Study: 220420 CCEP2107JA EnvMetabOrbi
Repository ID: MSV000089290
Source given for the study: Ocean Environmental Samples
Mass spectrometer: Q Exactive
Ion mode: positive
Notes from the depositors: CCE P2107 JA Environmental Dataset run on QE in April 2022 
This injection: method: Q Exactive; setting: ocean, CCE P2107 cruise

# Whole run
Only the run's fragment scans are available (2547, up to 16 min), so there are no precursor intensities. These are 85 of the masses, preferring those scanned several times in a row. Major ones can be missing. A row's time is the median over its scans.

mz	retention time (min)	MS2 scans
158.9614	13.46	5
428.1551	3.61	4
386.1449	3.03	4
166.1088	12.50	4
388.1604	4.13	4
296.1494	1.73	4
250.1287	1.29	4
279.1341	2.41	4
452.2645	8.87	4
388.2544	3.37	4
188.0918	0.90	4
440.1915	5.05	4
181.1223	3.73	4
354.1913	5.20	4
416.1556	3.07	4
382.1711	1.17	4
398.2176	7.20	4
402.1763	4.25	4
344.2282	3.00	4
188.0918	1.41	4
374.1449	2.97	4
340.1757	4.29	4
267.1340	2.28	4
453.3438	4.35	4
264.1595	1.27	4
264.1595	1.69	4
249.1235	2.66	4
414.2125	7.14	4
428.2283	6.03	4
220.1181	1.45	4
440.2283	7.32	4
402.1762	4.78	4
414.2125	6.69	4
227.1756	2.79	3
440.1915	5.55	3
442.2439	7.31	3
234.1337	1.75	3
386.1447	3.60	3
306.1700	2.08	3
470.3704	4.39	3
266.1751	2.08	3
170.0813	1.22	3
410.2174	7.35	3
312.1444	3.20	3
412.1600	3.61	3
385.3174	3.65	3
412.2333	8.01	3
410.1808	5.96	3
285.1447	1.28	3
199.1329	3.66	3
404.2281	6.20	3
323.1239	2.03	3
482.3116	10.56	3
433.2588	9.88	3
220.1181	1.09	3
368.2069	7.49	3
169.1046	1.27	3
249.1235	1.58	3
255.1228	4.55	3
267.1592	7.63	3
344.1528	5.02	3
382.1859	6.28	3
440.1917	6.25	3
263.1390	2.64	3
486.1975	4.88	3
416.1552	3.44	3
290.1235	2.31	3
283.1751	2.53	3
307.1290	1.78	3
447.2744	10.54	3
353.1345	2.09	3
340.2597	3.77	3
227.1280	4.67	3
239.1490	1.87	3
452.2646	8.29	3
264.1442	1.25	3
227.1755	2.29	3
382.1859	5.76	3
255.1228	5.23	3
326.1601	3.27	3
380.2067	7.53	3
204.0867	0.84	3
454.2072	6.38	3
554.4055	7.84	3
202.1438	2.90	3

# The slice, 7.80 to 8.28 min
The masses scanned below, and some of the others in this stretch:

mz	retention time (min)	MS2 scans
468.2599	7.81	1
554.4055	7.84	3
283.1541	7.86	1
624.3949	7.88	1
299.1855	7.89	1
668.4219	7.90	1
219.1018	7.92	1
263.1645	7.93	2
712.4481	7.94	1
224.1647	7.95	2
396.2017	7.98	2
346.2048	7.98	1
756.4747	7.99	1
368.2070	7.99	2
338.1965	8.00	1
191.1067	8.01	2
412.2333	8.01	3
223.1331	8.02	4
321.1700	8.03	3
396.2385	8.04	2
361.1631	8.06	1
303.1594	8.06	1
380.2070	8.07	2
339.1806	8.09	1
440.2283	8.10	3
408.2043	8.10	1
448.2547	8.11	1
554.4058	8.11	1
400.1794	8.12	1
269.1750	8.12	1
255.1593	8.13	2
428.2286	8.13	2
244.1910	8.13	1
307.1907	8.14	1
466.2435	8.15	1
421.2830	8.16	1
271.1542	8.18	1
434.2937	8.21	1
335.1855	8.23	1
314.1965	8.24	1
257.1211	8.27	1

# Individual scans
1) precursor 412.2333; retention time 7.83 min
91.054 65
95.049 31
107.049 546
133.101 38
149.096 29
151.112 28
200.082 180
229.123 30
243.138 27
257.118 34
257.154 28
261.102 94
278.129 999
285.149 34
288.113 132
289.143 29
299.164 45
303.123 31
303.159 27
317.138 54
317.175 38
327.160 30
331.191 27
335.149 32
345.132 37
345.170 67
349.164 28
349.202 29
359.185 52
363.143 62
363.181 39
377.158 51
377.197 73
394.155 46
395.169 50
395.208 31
The ion is C21H34NO7+. This scan alone may not settle the call.

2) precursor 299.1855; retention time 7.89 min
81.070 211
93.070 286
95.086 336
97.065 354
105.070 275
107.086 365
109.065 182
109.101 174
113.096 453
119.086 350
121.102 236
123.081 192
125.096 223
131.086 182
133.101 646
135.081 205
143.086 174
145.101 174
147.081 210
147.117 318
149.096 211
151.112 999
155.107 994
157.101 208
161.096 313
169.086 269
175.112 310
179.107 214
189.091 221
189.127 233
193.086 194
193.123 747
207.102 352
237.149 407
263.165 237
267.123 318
[M+H]+ of C16H26O5; a weak lead is CCC=CCC1C(=O)CCC1CC(=O)OCCOCCO or something close to it. (p = 0.51).
Fragment ions:
81.070 C6H9+
93.070 C7H9+
95.086 C7H11+
97.065 C6H9O+
105.070 C8H9+
107.086 C8H11+
109.065 C7H9O+
109.101 C8H13+
113.096 C7H13O+
119.086 C9H11+
121.102 C9H13+
123.081 C8H11O+
125.096 C8H13O+
135.081 C9H11O+
143.086 C11H11+
147.081 C10H11O+
147.117 C11H15+
151.112 C10H15O+
155.107 C9H15O2+
157.101 C12H13+
161.096 C11H13O+
169.086 C9H13O3+
179.107 C11H15O2+
189.127 C13H17O+
193.123 C12H17O2+
237.149 C14H21O3+
Possible structures for C16H26O5 [M+H]+ (probability):
CCC=CCC1C(=O)CCC1CC(=O)OCCOCCO, p=0.25
something else, p=0.75

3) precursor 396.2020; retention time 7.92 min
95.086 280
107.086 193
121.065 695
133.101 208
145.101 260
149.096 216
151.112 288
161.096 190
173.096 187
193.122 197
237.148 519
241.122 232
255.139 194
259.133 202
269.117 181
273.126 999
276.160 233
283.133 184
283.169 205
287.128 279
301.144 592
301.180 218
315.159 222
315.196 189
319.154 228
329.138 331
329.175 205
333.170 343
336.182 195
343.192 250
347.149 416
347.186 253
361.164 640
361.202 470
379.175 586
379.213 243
The ion is C20H30NO7+. (p = 0.99).
Fragment ions:
95.086 C7H11+
107.086 C8H11+
121.065 C8H9O+
151.112 C10H15O+
161.096 C11H13O+
173.096 C12H13O+
193.122 C12H17O2+
237.148 C14H21O3+
255.139 C17H19O2+
259.133 C16H19O3+
269.117 C17H17O3+
276.160 C16H22NO3+
283.133 C18H19O3+
283.169 C19H23O2+
287.128 C17H19O4+
301.144 C18H21O4+
301.180 C19H25O3+
315.159 C19H23O4+
319.154 C18H23O5+
329.138 C19H21O5+
333.170 C19H25O5+
347.149 C19H23O6+
361.164 C20H25O6+
379.175 C20H27O7+

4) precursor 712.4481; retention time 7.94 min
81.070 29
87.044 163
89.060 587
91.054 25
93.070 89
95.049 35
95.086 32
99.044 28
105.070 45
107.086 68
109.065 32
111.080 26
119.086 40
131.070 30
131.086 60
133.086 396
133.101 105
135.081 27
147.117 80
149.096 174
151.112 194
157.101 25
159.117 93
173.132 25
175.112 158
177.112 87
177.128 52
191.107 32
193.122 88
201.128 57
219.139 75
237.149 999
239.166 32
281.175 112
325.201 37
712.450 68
Formula candidates: C34H66NO14+ 0.76. Top candidate: [M+NH4]+ of C34H62O14. If C34H66NO14+: assigned ions: 281.175 C16H25O4+, 237.149 C14H21O3+, 219.139 C14H19O2+, 201.128 C14H17O+, 193.122 C12H17O2+, 177.128 C12H17O+, 177.112 C8H17O4+, 175.112 C12H15O+, 159.117 C12H15+, 151.112 C10H15O+, 147.117 C11H15+, 107.086 C8H11+, 105.070 C8H9+, 93.070 C7H9+, 89.060 C4H9O2+, 87.044 C4H7O2+.

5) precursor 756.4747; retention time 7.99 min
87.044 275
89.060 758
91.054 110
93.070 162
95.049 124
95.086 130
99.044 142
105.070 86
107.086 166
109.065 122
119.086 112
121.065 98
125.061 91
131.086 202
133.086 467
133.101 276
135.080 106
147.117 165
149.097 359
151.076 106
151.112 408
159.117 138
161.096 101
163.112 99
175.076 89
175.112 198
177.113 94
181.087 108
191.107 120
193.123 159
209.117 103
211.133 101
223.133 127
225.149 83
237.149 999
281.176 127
Formula candidates: C36H70NO15+ 0.58. Top candidate: [M+NH4]+ of C36H66O15. If C36H70NO15+: peaks explained: 281.176 C16H25O4+, 237.149 C14H21O3+, 225.149 C13H21O3+, 223.133 C13H19O3+, 211.133 C12H19O3+, 209.117 C12H17O3+, 193.123 C12H17O2+, 191.107 C12H15O2+, 181.087 C10H13O3+, 177.113 C8H17O4+, 175.112 C12H15O+, 175.076 C11H11O2+, 163.112 C11H15O+, 161.096 C11H13O+, 159.117 C12H15+, 151.112 C10H15O+, 151.076 C9H11O2+, 147.117 C11H15+, 135.080 C9H11O+, 125.061 C7H9O2+, 121.065 C8H9O+, 119.086 C9H11+, 109.065 C7H9O+, 107.086 C8H11+, 105.070 C8H9+, 99.044 C5H7O2+, 95.086 C7H11+, 95.049 C6H7O+, 93.070 C7H9+, 91.054 C7H7+, 89.060 C4H9O2+, 87.044 C4H7O2+.

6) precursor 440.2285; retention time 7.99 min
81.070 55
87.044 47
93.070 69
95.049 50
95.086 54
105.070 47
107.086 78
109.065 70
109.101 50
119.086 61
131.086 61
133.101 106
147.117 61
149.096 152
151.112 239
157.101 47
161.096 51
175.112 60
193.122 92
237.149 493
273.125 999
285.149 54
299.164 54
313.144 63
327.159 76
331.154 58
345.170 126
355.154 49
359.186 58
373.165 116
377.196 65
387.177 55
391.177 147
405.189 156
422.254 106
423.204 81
Ion C22H34NO8+, likely [M+NH4]+ of C22H30O8; structure open. (p = 0.99).
Fragment ions:
81.070 C6H9+
87.044 C4H7O2+
93.070 C7H9+
95.049 C6H7O+
95.086 C7H11+
105.070 C8H9+
107.086 C8H11+
109.065 C7H9O+
109.101 C8H13+
119.086 C9H11+
147.117 C11H15+
151.112 C10H15O+
157.101 C12H13+
161.096 C11H13O+
175.112 C12H15O+
193.122 C12H17O2+
237.149 C14H21O3+
299.164 C19H23O3+
313.144 C19H21O4+
327.159 C20H23O4+
331.154 C19H23O5+
345.170 C20H25O5+
355.154 C21H23O5+
359.186 C21H27O5+
373.165 C21H25O6+
377.196 C21H29O6+
391.177 C21H27O7+

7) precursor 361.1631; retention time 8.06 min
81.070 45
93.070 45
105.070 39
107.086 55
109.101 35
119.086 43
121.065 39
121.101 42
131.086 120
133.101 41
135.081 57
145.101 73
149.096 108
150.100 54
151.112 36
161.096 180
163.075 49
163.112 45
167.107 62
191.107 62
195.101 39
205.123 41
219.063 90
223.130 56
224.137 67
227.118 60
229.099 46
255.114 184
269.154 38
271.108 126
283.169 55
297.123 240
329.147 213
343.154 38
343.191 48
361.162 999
Mass differences fit H2O to 343.154. Low-mass fragments fit 167.107 C10H15O2+, 163.112 C11H15O+, 151.112 C10H15O+, 135.081 C9H11O+, 121.101 C9H13+, 121.065 C8H9O+, 119.086 C9H11+, 109.101 C8H13+, 107.086 C8H11+, 105.070 C8H9+, 93.070 C7H9+, 81.070 C6H9+.

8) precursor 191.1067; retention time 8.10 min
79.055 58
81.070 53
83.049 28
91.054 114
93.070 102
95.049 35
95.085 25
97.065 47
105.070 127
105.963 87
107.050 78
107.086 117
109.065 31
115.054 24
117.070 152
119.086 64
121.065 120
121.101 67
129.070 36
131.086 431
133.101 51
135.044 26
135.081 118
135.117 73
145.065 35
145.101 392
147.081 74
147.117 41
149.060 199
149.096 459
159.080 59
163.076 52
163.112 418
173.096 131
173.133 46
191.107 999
The ion is C12H15O2+. (p = 1.00).
Fragment ions:
79.055 C6H7+
81.070 C6H9+
83.049 C5H7O+
91.054 C7H7+
93.070 C7H9+
95.049 C6H7O+
95.085 C7H11+
97.065 C6H9O+
105.070 C8H9+
107.050 C7H7O+
107.086 C8H11+
109.065 C7H9O+
115.054 C9H7+
117.070 C9H9+
119.086 C9H11+
121.065 C8H9O+
121.101 C9H13+
129.070 C10H9+
135.044 C8H7O2+
135.081 C9H11O+
135.117 C10H15+
145.065 C10H9O+
147.081 C10H11O+
147.117 C11H15+
149.060 C9H9O2+
159.080 C11H11O+
163.076 C10H11O2+
163.112 C11H15O+
173.096 C12H13O+
191.107 C12H15O2+ precursor

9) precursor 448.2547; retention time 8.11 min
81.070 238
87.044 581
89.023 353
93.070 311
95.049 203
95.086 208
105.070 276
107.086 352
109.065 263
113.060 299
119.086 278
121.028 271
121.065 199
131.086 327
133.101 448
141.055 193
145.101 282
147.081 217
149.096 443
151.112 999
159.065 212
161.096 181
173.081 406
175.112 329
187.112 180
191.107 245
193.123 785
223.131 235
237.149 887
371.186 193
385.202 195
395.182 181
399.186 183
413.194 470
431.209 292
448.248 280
Ion formula probably C21H38NO9+. (p = 0.53).
Fragment ions:
81.070 C6H9+
87.044 C4H7O2+
89.023 C3H5O3+
93.070 C7H9+
95.049 C6H7O+
95.086 C7H11+
105.070 C8H9+
107.086 C8H11+
109.065 C7H9O+
113.060 C6H9O2+
119.086 C9H11+
121.028 C7H5O2+
121.065 C8H9O+
141.055 C7H9O3+
147.081 C10H11O+
151.112 C10H15O+
159.065 C7H11O4+
161.096 C11H13O+
173.081 C8H13O4+
175.112 C12H15O+
187.112 C13H15O+
191.107 C12H15O2+
193.123 C12H17O2+
237.149 C14H21O3+

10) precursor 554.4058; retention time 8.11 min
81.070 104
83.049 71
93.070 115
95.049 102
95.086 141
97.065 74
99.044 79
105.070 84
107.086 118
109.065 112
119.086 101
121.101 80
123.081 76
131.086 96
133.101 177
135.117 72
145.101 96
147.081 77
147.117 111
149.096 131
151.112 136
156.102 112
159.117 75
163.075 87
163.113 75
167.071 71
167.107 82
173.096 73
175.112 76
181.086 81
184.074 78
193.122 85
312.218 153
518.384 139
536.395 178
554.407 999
Ion C31H56NO7+; neutral C31H55NO7, RDBE 5; structure open.
Fragment ions:
81.070 C6H9+
83.049 C5H7O+
93.070 C7H9+
95.049 C6H7O+
95.086 C7H11+
97.065 C6H9O+
99.044 C5H7O2+
105.070 C8H9+
107.086 C8H11+
109.065 C7H9O+
119.086 C9H11+
121.101 C9H13+
123.081 C8H11O+
135.117 C10H15+
147.081 C10H11O+
147.117 C11H15+
151.112 C10H15O+
156.102 C8H14NO2+
159.117 C12H15+
163.075 C10H11O2+
163.113 C11H15O+
167.071 C9H11O3+
167.107 C10H15O2+
173.096 C12H13O+
175.112 C12H15O+
181.086 C10H13O3+
193.122 C12H17O2+
312.218 C17H30NO4+
518.384 C31H52NO5+
536.395 C31H54NO6+
554.407 C31H56NO7+ precursor

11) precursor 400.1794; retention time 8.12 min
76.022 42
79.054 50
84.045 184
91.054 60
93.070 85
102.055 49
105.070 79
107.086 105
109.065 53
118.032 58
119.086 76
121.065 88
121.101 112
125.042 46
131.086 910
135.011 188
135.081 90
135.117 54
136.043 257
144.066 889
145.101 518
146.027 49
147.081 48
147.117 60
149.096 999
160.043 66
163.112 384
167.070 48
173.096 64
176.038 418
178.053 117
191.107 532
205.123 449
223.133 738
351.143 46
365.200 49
Ion C19H30NO6S+, likely [M+H]+ of C19H29NO6S; structure open. (p = 0.85).
Fragment ions:
76.022 C2H6NS+
79.054 C6H7+
84.045 C4H6NO+
91.054 C7H7+
93.070 C7H9+
102.055 C4H8NO2+
105.070 C8H9+
107.086 C8H11+
109.065 C7H9O+
118.032 C4H8NOS+
119.086 C9H11+
121.065 C8H9O+
121.101 C9H13+
125.042 C7H9S+
135.011 C4H7O3S+
135.081 C9H11O+
135.117 C10H15+
136.043 C4H10NO2S+
144.066 C6H10NO3+
146.027 C5H8NO2S+
147.081 C10H11O+
147.117 C11H15+
160.043 C6H10NO2S+
163.112 C11H15O+
167.070 C9H11O3+
173.096 C12H13O+
176.038 C6H10NO3S+
178.053 C6H12NO3S+
191.107 C12H15O2+
205.123 C13H17O2+
223.133 C13H19O3+

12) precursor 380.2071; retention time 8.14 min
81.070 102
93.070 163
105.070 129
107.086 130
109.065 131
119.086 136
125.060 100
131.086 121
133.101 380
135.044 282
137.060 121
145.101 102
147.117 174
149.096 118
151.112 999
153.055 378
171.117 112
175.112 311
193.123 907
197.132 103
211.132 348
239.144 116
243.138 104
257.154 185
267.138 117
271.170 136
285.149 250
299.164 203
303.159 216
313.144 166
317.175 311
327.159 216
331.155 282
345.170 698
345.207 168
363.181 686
Ion C20H30NO6+, likely [M+NH4]+ of C20H26O6; structure open. (p = 1.00).
Fragment ions:
81.070 C6H9+
93.070 C7H9+
105.070 C8H9+
107.086 C8H11+
109.065 C7H9O+
119.086 C9H11+
125.060 C7H9O2+
135.044 C8H7O2+
137.060 C8H9O2+
147.117 C11H15+
151.112 C10H15O+
153.055 C8H9O3+
171.117 C13H15+
175.112 C12H15O+
193.123 C12H17O2+
197.132 C15H17+
239.144 C17H19O+
243.138 C16H19O2+
257.154 C17H21O2+
267.138 C18H19O2+
271.170 C18H23O2+
285.149 C18H21O3+
299.164 C19H23O3+
303.159 C18H23O4+
313.144 C19H21O4+
317.175 C19H25O4+
327.159 C20H23O4+
331.155 C19H23O5+
345.170 C20H25O5+
363.181 C20H27O6+

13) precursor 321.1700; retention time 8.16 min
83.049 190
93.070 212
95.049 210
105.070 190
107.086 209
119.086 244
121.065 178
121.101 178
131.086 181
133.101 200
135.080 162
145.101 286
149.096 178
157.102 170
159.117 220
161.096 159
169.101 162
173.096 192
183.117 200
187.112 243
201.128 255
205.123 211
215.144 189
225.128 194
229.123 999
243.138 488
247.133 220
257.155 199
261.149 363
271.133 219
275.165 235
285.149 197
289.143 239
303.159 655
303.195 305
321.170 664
The ion is C18H25O5+. (p = 1.00).
Fragment ions:
83.049 C5H7O+
93.070 C7H9+
95.049 C6H7O+
105.070 C8H9+
107.086 C8H11+
119.086 C9H11+
121.065 C8H9O+
121.101 C9H13+
135.080 C9H11O+
157.102 C12H13+
159.117 C12H15+
161.096 C11H13O+
169.101 C13H13+
173.096 C12H13O+
183.117 C14H15+
187.112 C13H15O+
201.128 C14H17O+
205.123 C13H17O2+
215.144 C15H19O+
225.128 C16H17O+
229.123 C15H17O2+
243.138 C16H19O2+
247.133 C15H19O3+
257.155 C17H21O2+
261.149 C16H21O3+
271.133 C17H19O3+
275.165 C17H23O3+
285.149 C18H21O3+
289.143 C17H21O4+
303.159 C18H23O4+
321.170 C18H25O5+ precursor

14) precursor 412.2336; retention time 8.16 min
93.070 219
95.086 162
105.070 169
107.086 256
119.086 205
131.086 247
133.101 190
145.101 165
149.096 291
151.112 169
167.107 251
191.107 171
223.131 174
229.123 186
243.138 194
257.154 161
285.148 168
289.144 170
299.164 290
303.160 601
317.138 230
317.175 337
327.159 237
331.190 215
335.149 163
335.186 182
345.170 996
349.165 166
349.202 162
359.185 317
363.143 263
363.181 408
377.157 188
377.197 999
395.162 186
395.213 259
Ion C21H34NO7+, likely [M+NH4]+ of C21H30O7; structure open. (p = 0.96).
Fragment ions:
93.070 C7H9+
95.086 C7H11+
105.070 C8H9+
107.086 C8H11+
119.086 C9H11+
151.112 C10H15O+
167.107 C10H15O2+
191.107 C12H15O2+
285.148 C18H21O3+
299.164 C19H23O3+
303.160 C18H23O4+
317.138 C18H21O5+
317.175 C19H25O4+
327.159 C20H23O4+
331.190 C20H27O4+
335.149 C18H23O6+
335.186 C19H27O5+
345.170 C20H25O5+
349.165 C19H25O6+
349.202 C20H29O5+
359.185 C21H27O5+
363.181 C20H27O6+
377.197 C21H29O6+

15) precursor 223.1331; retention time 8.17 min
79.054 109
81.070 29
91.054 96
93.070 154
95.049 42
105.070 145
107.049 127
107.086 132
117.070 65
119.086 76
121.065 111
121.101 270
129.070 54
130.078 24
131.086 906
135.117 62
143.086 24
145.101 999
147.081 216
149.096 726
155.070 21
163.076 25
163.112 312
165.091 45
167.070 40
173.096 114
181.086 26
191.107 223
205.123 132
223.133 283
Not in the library, but it fragments like Methyl jasmonate (CCC=CCC1C(=O)CCC1CC(=O)OC) offset by -2.0157 = -H2. Formula C13H18O3, [M+H]+. Probably two fewer hydrogens (one more ring or double bond); the site is not known. Treat the relationship as a lead only.
Fragment ions:
79.054 C6H7+
81.070 C6H9+
91.054 C7H7+
93.070 C7H9+
95.049 C6H7O+
105.070 C8H9+
107.049 C7H7O+
107.086 C8H11+
117.070 C9H9+
119.086 C9H11+
121.065 C8H9O+
121.101 C9H13+
129.070 C10H9+
147.081 C10H11O+
163.112 C11H15O+
165.091 C10H13O2+
167.070 C9H11O3+
173.096 C12H13O+
181.086 C10H13O3+
191.107 C12H15O2+
205.123 C13H17O2+
223.133 C13H19O3+ precursor

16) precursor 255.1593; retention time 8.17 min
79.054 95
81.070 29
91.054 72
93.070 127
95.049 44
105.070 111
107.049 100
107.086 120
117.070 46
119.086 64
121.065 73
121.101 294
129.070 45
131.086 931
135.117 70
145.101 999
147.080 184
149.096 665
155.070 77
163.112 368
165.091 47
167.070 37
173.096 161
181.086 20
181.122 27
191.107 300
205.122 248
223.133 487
Ion C14H23O4+, likely [M+H]+ of C14H22O4; structure open. (p = 0.97). Likely class: Fatty Acyls.
Fragment ions:
79.054 C6H7+
91.054 C7H7+
93.070 C7H9+
95.049 C6H7O+
105.070 C8H9+
107.049 C7H7O+
107.086 C8H11+
117.070 C9H9+
119.086 C9H11+
121.065 C8H9O+
121.101 C9H13+
129.070 C10H9+
135.117 C10H15+
155.070 C8H11O3+
163.112 C11H15O+
165.091 C10H13O2+
173.096 C12H13O+
191.107 C12H15O2+
205.122 C13H17O2+
223.133 C13H19O3+

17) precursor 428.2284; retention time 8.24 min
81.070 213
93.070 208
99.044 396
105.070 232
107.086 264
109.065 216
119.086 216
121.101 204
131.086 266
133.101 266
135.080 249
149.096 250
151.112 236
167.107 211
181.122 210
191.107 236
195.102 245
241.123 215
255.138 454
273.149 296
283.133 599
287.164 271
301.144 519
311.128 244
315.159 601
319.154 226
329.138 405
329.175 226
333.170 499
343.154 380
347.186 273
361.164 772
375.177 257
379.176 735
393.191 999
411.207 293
Ion C21H34NO8+, likely [M+NH4]+ of C21H30O8; structure open. (p = 0.91).
Fragment ions:
81.070 C6H9+
93.070 C7H9+
99.044 C5H7O2+
105.070 C8H9+
107.086 C8H11+
109.065 C7H9O+
119.086 C9H11+
121.101 C9H13+
135.080 C9H11O+
151.112 C10H15O+
167.107 C10H15O2+
181.122 C11H17O2+
191.107 C12H15O2+
195.102 C11H15O3+
283.133 C18H19O3+
287.164 C18H23O3+
301.144 C18H21O4+
311.128 C19H19O4+
315.159 C19H23O4+
319.154 C18H23O5+
329.138 C19H21O5+
329.175 C20H25O4+
333.170 C19H25O5+
343.154 C20H23O5+
347.186 C20H27O5+
361.164 C20H25O6+
379.176 C20H27O7+
393.191 C21H29O7+

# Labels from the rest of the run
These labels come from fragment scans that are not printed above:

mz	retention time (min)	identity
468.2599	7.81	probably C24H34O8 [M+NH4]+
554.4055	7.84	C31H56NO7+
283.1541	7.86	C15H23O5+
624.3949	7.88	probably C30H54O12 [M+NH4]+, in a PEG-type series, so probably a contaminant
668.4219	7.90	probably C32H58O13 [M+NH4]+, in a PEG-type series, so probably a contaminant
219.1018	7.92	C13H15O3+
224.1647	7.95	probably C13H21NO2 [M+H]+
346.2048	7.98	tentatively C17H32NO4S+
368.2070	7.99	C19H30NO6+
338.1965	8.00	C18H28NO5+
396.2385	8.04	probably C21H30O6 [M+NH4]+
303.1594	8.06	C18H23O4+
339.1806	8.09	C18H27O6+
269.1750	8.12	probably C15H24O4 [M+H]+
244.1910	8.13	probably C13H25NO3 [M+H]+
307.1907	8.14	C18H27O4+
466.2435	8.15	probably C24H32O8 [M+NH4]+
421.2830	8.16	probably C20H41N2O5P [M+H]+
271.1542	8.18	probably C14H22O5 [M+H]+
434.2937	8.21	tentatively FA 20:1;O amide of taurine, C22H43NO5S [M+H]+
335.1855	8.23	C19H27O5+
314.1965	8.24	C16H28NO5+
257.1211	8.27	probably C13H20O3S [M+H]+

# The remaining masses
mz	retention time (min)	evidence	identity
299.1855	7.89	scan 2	tentatively CCC=CCC1C(=O)CCC1CC(=O)OCCOCCO or an isomer, C16H26O5 [M+H]+
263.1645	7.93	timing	probably [M+H-2H2O]+ of the molecule that gives 299.1855 (tentatively CCC=CCC1C(=O)CCC1CC(=O)OCCOCCO or an isomer)
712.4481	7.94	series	probably a PEG-type polymer or detergent, in a series with steps of C2H4O
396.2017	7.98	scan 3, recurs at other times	C20H30NO7+ (perhaps background, or a peak's tail)
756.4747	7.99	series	probably a PEG-type polymer or detergent, in a series with steps of C2H4O
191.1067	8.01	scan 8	C12H15O2+
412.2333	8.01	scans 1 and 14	probably C21H30O7 [M+NH4]+
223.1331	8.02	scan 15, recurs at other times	probably C13H18O3 [M+H]+ (perhaps background, or a peak's tail)
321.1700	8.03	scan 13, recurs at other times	C18H25O5+ (perhaps background, or a peak's tail)
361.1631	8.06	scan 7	unknown
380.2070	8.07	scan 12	probably C20H26O6 [M+NH4]+
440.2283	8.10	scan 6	probably C22H30O8 [M+NH4]+
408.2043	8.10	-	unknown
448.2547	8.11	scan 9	tentatively C21H38NO9+
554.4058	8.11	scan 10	C31H56NO7+
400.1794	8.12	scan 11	probably C19H29NO6S [M+H]+
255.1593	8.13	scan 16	probably C14H22O4 [M+H]+
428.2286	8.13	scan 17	probably C21H30O8 [M+NH4]+

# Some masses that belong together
- At 7.89 min, 2 masses probably come from one molecule, tentatively CCC=CCC1C(=O)CCC1CC(=O)OCCOCCO or an isomer (C16H26O5): 299.1855 [M+H]+ and 263.1645 [M+H-2H2O]+.